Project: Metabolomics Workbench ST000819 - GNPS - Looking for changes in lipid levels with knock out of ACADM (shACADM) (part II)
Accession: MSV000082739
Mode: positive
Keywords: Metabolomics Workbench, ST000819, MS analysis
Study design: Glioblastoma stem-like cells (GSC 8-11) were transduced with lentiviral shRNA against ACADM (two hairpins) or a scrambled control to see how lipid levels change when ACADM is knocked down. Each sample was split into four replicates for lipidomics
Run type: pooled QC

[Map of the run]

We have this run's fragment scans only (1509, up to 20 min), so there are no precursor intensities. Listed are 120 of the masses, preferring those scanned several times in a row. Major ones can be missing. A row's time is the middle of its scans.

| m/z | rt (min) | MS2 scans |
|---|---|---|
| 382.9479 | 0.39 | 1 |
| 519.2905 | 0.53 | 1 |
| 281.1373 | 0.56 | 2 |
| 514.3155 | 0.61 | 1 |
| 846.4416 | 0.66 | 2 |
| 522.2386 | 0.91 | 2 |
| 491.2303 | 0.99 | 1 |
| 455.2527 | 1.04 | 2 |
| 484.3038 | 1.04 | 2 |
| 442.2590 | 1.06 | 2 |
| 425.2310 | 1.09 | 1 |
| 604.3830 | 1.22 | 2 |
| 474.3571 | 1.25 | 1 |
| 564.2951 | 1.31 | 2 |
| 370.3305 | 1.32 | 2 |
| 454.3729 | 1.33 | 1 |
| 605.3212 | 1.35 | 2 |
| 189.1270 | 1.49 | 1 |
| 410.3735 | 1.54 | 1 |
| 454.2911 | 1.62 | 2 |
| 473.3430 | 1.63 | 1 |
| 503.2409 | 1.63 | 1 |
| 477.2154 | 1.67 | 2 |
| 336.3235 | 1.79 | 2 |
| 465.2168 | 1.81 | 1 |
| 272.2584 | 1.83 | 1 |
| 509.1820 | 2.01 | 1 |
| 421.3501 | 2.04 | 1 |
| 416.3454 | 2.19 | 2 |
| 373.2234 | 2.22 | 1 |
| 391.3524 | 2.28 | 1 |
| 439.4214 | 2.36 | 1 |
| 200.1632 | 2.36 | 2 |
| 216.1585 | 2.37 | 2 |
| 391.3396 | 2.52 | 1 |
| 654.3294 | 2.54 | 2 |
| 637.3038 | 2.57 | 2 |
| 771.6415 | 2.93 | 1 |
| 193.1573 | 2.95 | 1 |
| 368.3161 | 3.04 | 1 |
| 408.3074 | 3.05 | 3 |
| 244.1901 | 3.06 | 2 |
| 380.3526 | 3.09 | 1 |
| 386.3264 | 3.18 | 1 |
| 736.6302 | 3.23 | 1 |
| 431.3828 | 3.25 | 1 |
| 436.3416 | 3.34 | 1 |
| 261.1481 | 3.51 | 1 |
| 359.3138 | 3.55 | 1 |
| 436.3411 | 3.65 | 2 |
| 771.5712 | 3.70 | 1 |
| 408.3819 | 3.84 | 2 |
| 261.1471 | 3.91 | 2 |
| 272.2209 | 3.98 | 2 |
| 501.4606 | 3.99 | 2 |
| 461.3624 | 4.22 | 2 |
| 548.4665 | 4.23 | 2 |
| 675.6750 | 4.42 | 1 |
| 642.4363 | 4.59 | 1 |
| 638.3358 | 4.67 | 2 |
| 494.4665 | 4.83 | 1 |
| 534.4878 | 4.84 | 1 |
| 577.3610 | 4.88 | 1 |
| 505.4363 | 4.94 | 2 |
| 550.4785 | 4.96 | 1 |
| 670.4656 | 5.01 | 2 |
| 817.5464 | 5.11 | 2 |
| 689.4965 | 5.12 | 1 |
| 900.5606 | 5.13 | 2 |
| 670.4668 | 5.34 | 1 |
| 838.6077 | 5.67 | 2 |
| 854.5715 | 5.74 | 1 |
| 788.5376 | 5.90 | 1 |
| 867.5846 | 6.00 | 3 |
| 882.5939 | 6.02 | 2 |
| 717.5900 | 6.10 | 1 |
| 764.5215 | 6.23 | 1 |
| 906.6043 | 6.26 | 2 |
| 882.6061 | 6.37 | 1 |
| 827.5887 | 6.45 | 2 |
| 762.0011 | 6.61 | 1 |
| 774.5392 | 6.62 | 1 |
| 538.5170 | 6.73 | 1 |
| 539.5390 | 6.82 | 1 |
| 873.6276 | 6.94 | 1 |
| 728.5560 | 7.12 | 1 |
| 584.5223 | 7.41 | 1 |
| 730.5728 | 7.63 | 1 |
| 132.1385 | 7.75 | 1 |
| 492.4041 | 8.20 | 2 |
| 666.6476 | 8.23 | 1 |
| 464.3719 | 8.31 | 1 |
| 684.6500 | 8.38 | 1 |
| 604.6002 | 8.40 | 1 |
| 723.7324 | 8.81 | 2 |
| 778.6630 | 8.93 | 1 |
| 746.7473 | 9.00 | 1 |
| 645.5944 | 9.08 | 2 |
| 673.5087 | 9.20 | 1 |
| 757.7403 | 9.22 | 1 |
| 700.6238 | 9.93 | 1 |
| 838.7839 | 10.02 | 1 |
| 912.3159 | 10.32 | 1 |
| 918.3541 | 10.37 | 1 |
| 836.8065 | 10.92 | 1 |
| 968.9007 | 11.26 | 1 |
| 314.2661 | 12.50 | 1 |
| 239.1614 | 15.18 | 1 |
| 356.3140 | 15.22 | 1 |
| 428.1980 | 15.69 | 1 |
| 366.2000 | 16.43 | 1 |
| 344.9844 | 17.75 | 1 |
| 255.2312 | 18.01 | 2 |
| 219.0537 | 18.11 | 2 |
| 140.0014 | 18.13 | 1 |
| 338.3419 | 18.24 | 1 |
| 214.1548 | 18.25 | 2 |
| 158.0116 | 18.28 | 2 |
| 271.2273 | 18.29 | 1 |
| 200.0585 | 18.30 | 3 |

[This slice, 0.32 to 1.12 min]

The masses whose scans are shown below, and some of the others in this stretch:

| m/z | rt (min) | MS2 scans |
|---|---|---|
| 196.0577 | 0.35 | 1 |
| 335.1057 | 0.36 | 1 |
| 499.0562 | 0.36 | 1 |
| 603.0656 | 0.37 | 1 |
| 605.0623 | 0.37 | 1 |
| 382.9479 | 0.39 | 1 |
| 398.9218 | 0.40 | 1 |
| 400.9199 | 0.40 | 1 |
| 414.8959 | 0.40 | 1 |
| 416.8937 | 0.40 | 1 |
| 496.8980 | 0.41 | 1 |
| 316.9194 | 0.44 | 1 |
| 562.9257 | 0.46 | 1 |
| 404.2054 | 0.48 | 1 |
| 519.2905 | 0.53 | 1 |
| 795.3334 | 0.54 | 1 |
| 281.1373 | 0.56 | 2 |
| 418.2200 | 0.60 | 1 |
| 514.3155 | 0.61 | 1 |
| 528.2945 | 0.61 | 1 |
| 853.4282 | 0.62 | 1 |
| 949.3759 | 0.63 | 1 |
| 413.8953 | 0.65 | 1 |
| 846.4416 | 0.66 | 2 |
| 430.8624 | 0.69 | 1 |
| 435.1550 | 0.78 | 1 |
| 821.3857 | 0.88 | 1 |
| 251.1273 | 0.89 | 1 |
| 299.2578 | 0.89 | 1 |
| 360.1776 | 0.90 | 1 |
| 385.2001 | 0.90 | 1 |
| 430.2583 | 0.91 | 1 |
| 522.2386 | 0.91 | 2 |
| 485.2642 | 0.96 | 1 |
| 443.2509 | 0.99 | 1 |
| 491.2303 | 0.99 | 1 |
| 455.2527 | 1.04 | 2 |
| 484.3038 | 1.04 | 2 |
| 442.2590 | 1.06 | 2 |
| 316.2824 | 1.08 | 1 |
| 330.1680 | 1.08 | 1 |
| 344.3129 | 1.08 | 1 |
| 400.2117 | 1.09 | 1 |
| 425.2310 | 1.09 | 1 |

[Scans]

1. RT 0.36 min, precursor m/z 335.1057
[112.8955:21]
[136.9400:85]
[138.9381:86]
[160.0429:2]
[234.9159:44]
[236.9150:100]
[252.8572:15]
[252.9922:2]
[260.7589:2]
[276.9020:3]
Tentative composition C16H19N2O4S+. Some main peaks are unassigned, so the spectrum may be mixed.

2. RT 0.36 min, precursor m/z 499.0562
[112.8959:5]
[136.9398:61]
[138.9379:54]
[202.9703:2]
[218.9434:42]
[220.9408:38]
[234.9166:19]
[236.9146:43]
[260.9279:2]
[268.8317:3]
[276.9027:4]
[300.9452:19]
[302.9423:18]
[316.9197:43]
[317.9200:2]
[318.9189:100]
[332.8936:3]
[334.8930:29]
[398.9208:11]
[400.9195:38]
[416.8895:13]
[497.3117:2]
Reads as inorganic or metal-containing ion.

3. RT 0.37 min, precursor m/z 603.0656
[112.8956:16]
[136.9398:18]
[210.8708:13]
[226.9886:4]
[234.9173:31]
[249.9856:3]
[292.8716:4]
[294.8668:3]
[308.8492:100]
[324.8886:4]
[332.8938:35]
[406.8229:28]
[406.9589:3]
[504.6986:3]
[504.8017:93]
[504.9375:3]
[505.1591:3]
Reads as inorganic or metal-containing ion.

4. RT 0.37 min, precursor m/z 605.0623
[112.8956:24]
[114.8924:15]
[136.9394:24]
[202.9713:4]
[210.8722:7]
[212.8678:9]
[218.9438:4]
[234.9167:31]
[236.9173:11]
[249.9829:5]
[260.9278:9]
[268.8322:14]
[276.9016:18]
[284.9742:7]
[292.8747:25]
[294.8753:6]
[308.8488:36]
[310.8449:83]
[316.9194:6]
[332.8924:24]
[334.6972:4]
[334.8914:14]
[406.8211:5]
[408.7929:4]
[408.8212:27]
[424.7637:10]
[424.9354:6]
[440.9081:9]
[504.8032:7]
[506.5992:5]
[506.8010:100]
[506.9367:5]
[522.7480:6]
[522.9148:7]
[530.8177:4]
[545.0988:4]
Reads as inorganic or metal-containing ion.

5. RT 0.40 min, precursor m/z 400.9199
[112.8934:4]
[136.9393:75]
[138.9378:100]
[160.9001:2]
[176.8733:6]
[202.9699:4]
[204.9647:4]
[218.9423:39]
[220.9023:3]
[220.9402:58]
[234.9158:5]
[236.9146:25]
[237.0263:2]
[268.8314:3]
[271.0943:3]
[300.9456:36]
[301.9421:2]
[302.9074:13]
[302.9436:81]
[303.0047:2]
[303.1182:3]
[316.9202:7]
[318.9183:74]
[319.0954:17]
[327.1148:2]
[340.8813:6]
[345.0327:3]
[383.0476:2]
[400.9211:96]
Reads as inorganic or metal-containing ion.

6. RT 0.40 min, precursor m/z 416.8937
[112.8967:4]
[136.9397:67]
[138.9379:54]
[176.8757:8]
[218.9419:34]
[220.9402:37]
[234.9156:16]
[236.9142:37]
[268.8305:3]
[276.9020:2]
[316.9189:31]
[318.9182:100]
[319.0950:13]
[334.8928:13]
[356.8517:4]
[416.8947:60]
Reads as inorganic or metal-containing ion.

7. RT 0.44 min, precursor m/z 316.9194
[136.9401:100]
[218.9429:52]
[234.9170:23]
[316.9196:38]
Likely salt cluster ion: C4H9O8PNaK2+.

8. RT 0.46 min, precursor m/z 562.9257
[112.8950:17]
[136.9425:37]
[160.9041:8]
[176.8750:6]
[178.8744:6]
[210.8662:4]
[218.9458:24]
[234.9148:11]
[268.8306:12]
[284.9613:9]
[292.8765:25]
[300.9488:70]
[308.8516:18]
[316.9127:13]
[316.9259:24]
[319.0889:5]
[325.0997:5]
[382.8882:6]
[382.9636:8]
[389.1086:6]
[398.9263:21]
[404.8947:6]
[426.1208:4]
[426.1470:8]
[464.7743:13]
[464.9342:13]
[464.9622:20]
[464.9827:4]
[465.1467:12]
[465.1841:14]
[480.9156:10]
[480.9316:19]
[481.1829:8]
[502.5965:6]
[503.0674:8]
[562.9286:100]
Reads as inorganic or metal-containing ion.

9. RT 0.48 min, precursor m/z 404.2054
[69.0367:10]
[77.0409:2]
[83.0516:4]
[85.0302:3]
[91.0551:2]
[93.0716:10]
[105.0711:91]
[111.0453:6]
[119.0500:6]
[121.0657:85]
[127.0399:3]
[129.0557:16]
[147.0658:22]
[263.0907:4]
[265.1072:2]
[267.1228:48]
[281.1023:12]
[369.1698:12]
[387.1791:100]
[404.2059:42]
C22H30NO6+; most likely C22H26O6 as [M+NH4]+. No structure assigned.
Chance of each structure for C22H26O6 [M+NH4]+: Cc1ccc(C2OC3COC(c4ccc(C)cc4)OC3C(C(O)CO)O2)cc1 0.47; Cc1cccc(C2OC3COC(c4cccc(C)c4)OC3C(C(O)CO)O2)c1 0.06; Cc1ccccc1C1OC2COC(c3ccccc3C)OC2C(C(O)CO)O1 0.05; Cc1ccc(C2OCC(C3OC(c4ccc(C)cc4)OC3C(O)CO)O2)cc1 0.04; something else 0.38
Peak assignments: 105.0711 C8H9+; 111.0453 C6H7O2+; 119.0500 C8H7O+; 121.0657 C8H9O+; 129.0557 C6H9O3+; 147.0658 C6H11O4+; 267.1228 C14H19O5+ (loss of C8H11NO); 281.1023 C14H17O6+ (loss of C8H13N); 369.1698 C22H25O5+ (loss of H2O + NH3); 387.1791 C22H27O6+ (loss of NH3); 404.2059 C22H30NO6+ (precursor)

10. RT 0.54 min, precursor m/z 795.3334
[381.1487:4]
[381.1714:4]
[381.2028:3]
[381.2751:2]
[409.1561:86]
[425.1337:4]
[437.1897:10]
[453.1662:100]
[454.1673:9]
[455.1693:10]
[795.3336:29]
Elutes with scan 9, and together they fit one molecule, C22H26O6, as [M+NH4]+ there and [2M+Na]+ here. So this ion is probably C44H52NaO12+.
Chance of each structure for C22H26O6 [2M+Na]+: eudesmin, COc1ccc(C2OCC3C(c4ccc(OC)c(OC)c4)OCC23)cc1OC 0.10; (+)Gomisin-M2, COc1cc2c(c(OC)c1OC)-c1c(cc3c(c1O)OCO3)CC(C)C(C)C2 0.04; Schisanhenol B, COc1cc2c(c(O)c1OC)-c1c(cc3c(c1OC)OCO3)CC(C)C(C)C2 0.03; something else 0.83

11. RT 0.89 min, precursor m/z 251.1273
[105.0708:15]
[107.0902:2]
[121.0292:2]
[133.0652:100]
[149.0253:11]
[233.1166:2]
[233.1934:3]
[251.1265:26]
Tentative composition C14H19O4+. Likely class: Benzene and substituted derivatives.
Peak assignments: 105.0708 C8H9+ (loss of C6H10O4); 133.0652 C9H9O+ (loss of C5H10O3); 251.1265 C14H19O4+ (precursor)

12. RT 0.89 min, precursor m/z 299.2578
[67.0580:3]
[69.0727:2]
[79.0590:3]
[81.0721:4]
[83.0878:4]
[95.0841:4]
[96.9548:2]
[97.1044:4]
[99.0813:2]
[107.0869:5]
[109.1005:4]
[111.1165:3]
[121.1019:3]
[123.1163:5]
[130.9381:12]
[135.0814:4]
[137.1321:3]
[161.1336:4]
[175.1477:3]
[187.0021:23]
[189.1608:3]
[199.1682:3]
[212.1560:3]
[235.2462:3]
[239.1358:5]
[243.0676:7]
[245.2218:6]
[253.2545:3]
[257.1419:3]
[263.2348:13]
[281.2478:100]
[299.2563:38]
C18H35O3+; most likely C18H34O3 as [M+H]+. No structure assigned. Likely class: Fatty Acyls.
Chance of each structure for C18H34O3 [M+H]+: 10-Oxooctadecanoic acid, CCCCCCCCC(=O)CCCCCCCCC(=O)O 0.16; FA 18:1+1O, CCCCCCCCC1OC1CCCCCCCC(=O)O 0.07; 9-Oxooctadecanoic acid, CCCCCCCCCC(=O)CCCCCCCC(=O)O 0.04; 8-oxo-octadecanoic acid, CCCCCCCCCCC(=O)CCCCCCC(=O)O 0.04; something else 0.69
Peak assignments: 95.0841 C7H11+; 109.1005 C8H13+ (loss of C10H22O3); 123.1163 C9H15+ (loss of C9H20O3); 263.2348 C18H31O+ (loss of 2 H2O); 281.2478 C18H33O2+ (loss of H2O); 299.2563 C18H35O3+ (precursor)

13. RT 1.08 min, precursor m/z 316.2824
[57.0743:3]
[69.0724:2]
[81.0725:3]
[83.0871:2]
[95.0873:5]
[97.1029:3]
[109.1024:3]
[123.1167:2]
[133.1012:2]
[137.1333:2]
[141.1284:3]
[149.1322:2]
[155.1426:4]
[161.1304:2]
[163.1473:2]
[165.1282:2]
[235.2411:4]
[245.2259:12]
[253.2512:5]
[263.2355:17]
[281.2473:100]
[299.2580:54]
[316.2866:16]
C18H38NO3+; most likely C18H34O3 as [M+NH4]+. No structure assigned. Likely class: Fatty Acyls.
Chance of each structure for C18H34O3 [M+NH4]+: 10-Oxooctadecanoic acid, CCCCCCCCC(=O)CCCCCCCCC(=O)O 0.19; FA 18:1+1O, CCCCCCCCC1OC1CCCCCCCC(=O)O 0.13; 9-Oxooctadecanoic acid, CCCCCCCCCC(=O)CCCCCCCC(=O)O 0.10; 8-oxo-octadecanoic acid, CCCCCCCCCCC(=O)CCCCCCC(=O)O 0.03; 12-Oxooctadecanoic acid, CCCCCCC(=O)CCCCCCCCCCC(=O)O 0.03; something else 0.52
Peak assignments: 155.1426 C10H19O+ (loss of C8H19NO2); 235.2411 C17H31+; 245.2259 C18H29+; 253.2512 C17H33O+ (loss of CH5NO2); 263.2355 C18H31O+ (loss of 2 H2O + NH3); 281.2473 C18H33O2+ (loss of H2O + NH3); 299.2580 C18H35O3+ (loss of NH3); 316.2866 C18H38NO3+ (precursor)

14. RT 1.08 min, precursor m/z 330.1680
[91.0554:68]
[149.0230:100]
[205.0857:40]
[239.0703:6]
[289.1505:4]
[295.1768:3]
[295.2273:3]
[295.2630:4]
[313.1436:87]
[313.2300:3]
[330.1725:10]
[M+NH4]+ of C19H20O4: Benzyl butyl phthalate, CCCCOC(=O)c1ccccc1C(=O)OCc1ccccc1, or an isomer much like it. Likely class: Benzene and substituted derivatives.
Peak assignments: 91.0554 C7H7+; 149.0230 C8H5O3+ (loss of C11H19NO); 205.0857 C12H13O3+ (loss of C7H11NO); 313.1436 C19H21O4+ (loss of NH3); 330.1725 C19H24NO4+ (precursor)

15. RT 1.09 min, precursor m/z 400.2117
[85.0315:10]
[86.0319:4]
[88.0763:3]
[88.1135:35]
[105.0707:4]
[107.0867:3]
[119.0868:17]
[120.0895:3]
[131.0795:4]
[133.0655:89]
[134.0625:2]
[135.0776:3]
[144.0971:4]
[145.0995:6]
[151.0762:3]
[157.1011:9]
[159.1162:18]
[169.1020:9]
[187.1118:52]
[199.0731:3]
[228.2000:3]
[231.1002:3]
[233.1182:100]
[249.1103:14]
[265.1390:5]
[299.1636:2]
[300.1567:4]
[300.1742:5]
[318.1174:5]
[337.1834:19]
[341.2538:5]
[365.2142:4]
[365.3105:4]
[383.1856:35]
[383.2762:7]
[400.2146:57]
C23H30NO5+; most likely C23H26O5 as [M+NH4]+. No structure assigned.
Peak assignments: 133.0655 C9H9O+; 157.1011 C12H13+; 159.1162 C12H15+; 169.1020 C13H13+; 187.1118 C13H15O+; 233.1182 C14H17O3+ (loss of C9H13NO2); 249.1103 C14H17O4+ (loss of C9H13NO); 300.1567 C18H22NO3+ (loss of C5H8O2); 300.1742 C22H22N+; 383.1856 C23H27O5+ (loss of NH3); 400.2146 C23H30NO5+ (precursor)

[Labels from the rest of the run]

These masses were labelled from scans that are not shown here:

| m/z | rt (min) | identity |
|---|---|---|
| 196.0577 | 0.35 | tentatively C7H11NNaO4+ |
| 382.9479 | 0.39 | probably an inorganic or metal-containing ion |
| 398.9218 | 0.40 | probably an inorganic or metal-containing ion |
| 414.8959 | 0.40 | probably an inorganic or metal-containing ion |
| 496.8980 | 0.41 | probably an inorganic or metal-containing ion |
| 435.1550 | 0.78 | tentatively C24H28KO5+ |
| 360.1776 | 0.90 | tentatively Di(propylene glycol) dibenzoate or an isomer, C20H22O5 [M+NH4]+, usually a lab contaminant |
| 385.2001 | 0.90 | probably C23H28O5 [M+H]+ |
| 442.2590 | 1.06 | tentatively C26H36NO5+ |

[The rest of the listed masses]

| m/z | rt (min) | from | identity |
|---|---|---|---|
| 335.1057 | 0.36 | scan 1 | tentatively C16H19N2O4S+ (the spectrum may be mixed) |
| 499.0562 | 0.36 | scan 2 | probably an inorganic or metal-containing ion |
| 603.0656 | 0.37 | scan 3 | probably an inorganic or metal-containing ion |
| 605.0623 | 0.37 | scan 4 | probably an inorganic or metal-containing ion |
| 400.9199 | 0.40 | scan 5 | probably an inorganic or metal-containing ion |
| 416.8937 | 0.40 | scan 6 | probably an inorganic or metal-containing ion |
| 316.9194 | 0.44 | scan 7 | probably a salt cluster ion |
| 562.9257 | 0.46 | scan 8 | probably an inorganic or metal-containing ion |
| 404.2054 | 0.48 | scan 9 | probably C22H26O6 [M+NH4]+ |
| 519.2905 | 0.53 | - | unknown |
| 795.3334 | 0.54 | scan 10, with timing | probably [2M+Na]+ of the molecule that gives 404.2054 (C22H26O6) |
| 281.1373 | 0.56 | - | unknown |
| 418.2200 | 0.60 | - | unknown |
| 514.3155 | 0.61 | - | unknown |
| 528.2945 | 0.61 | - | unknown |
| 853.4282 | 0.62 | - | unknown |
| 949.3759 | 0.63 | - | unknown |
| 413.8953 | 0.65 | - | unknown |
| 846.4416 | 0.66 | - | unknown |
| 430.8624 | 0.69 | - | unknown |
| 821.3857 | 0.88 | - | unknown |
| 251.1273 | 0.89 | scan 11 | tentatively C14H19O4+ |
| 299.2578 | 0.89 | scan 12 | probably C18H34O3 [M+H]+ |
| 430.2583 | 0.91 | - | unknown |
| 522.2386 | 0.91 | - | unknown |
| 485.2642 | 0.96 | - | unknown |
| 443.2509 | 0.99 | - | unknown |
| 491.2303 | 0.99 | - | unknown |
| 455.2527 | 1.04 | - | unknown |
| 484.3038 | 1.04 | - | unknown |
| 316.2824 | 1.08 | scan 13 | probably C18H34O3 [M+NH4]+ |
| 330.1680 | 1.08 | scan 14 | Benzyl butyl phthalate or an isomer, C19H20O4 [M+NH4]+, usually a lab contaminant |
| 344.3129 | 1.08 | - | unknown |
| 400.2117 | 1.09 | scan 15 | probably C23H26O5 [M+NH4]+ |
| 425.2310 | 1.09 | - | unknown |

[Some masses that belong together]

- At 0.48 min, 2 masses probably come from one molecule, C22H26O6: 404.2054 [M+NH4]+ and 795.3334 [2M+Na]+.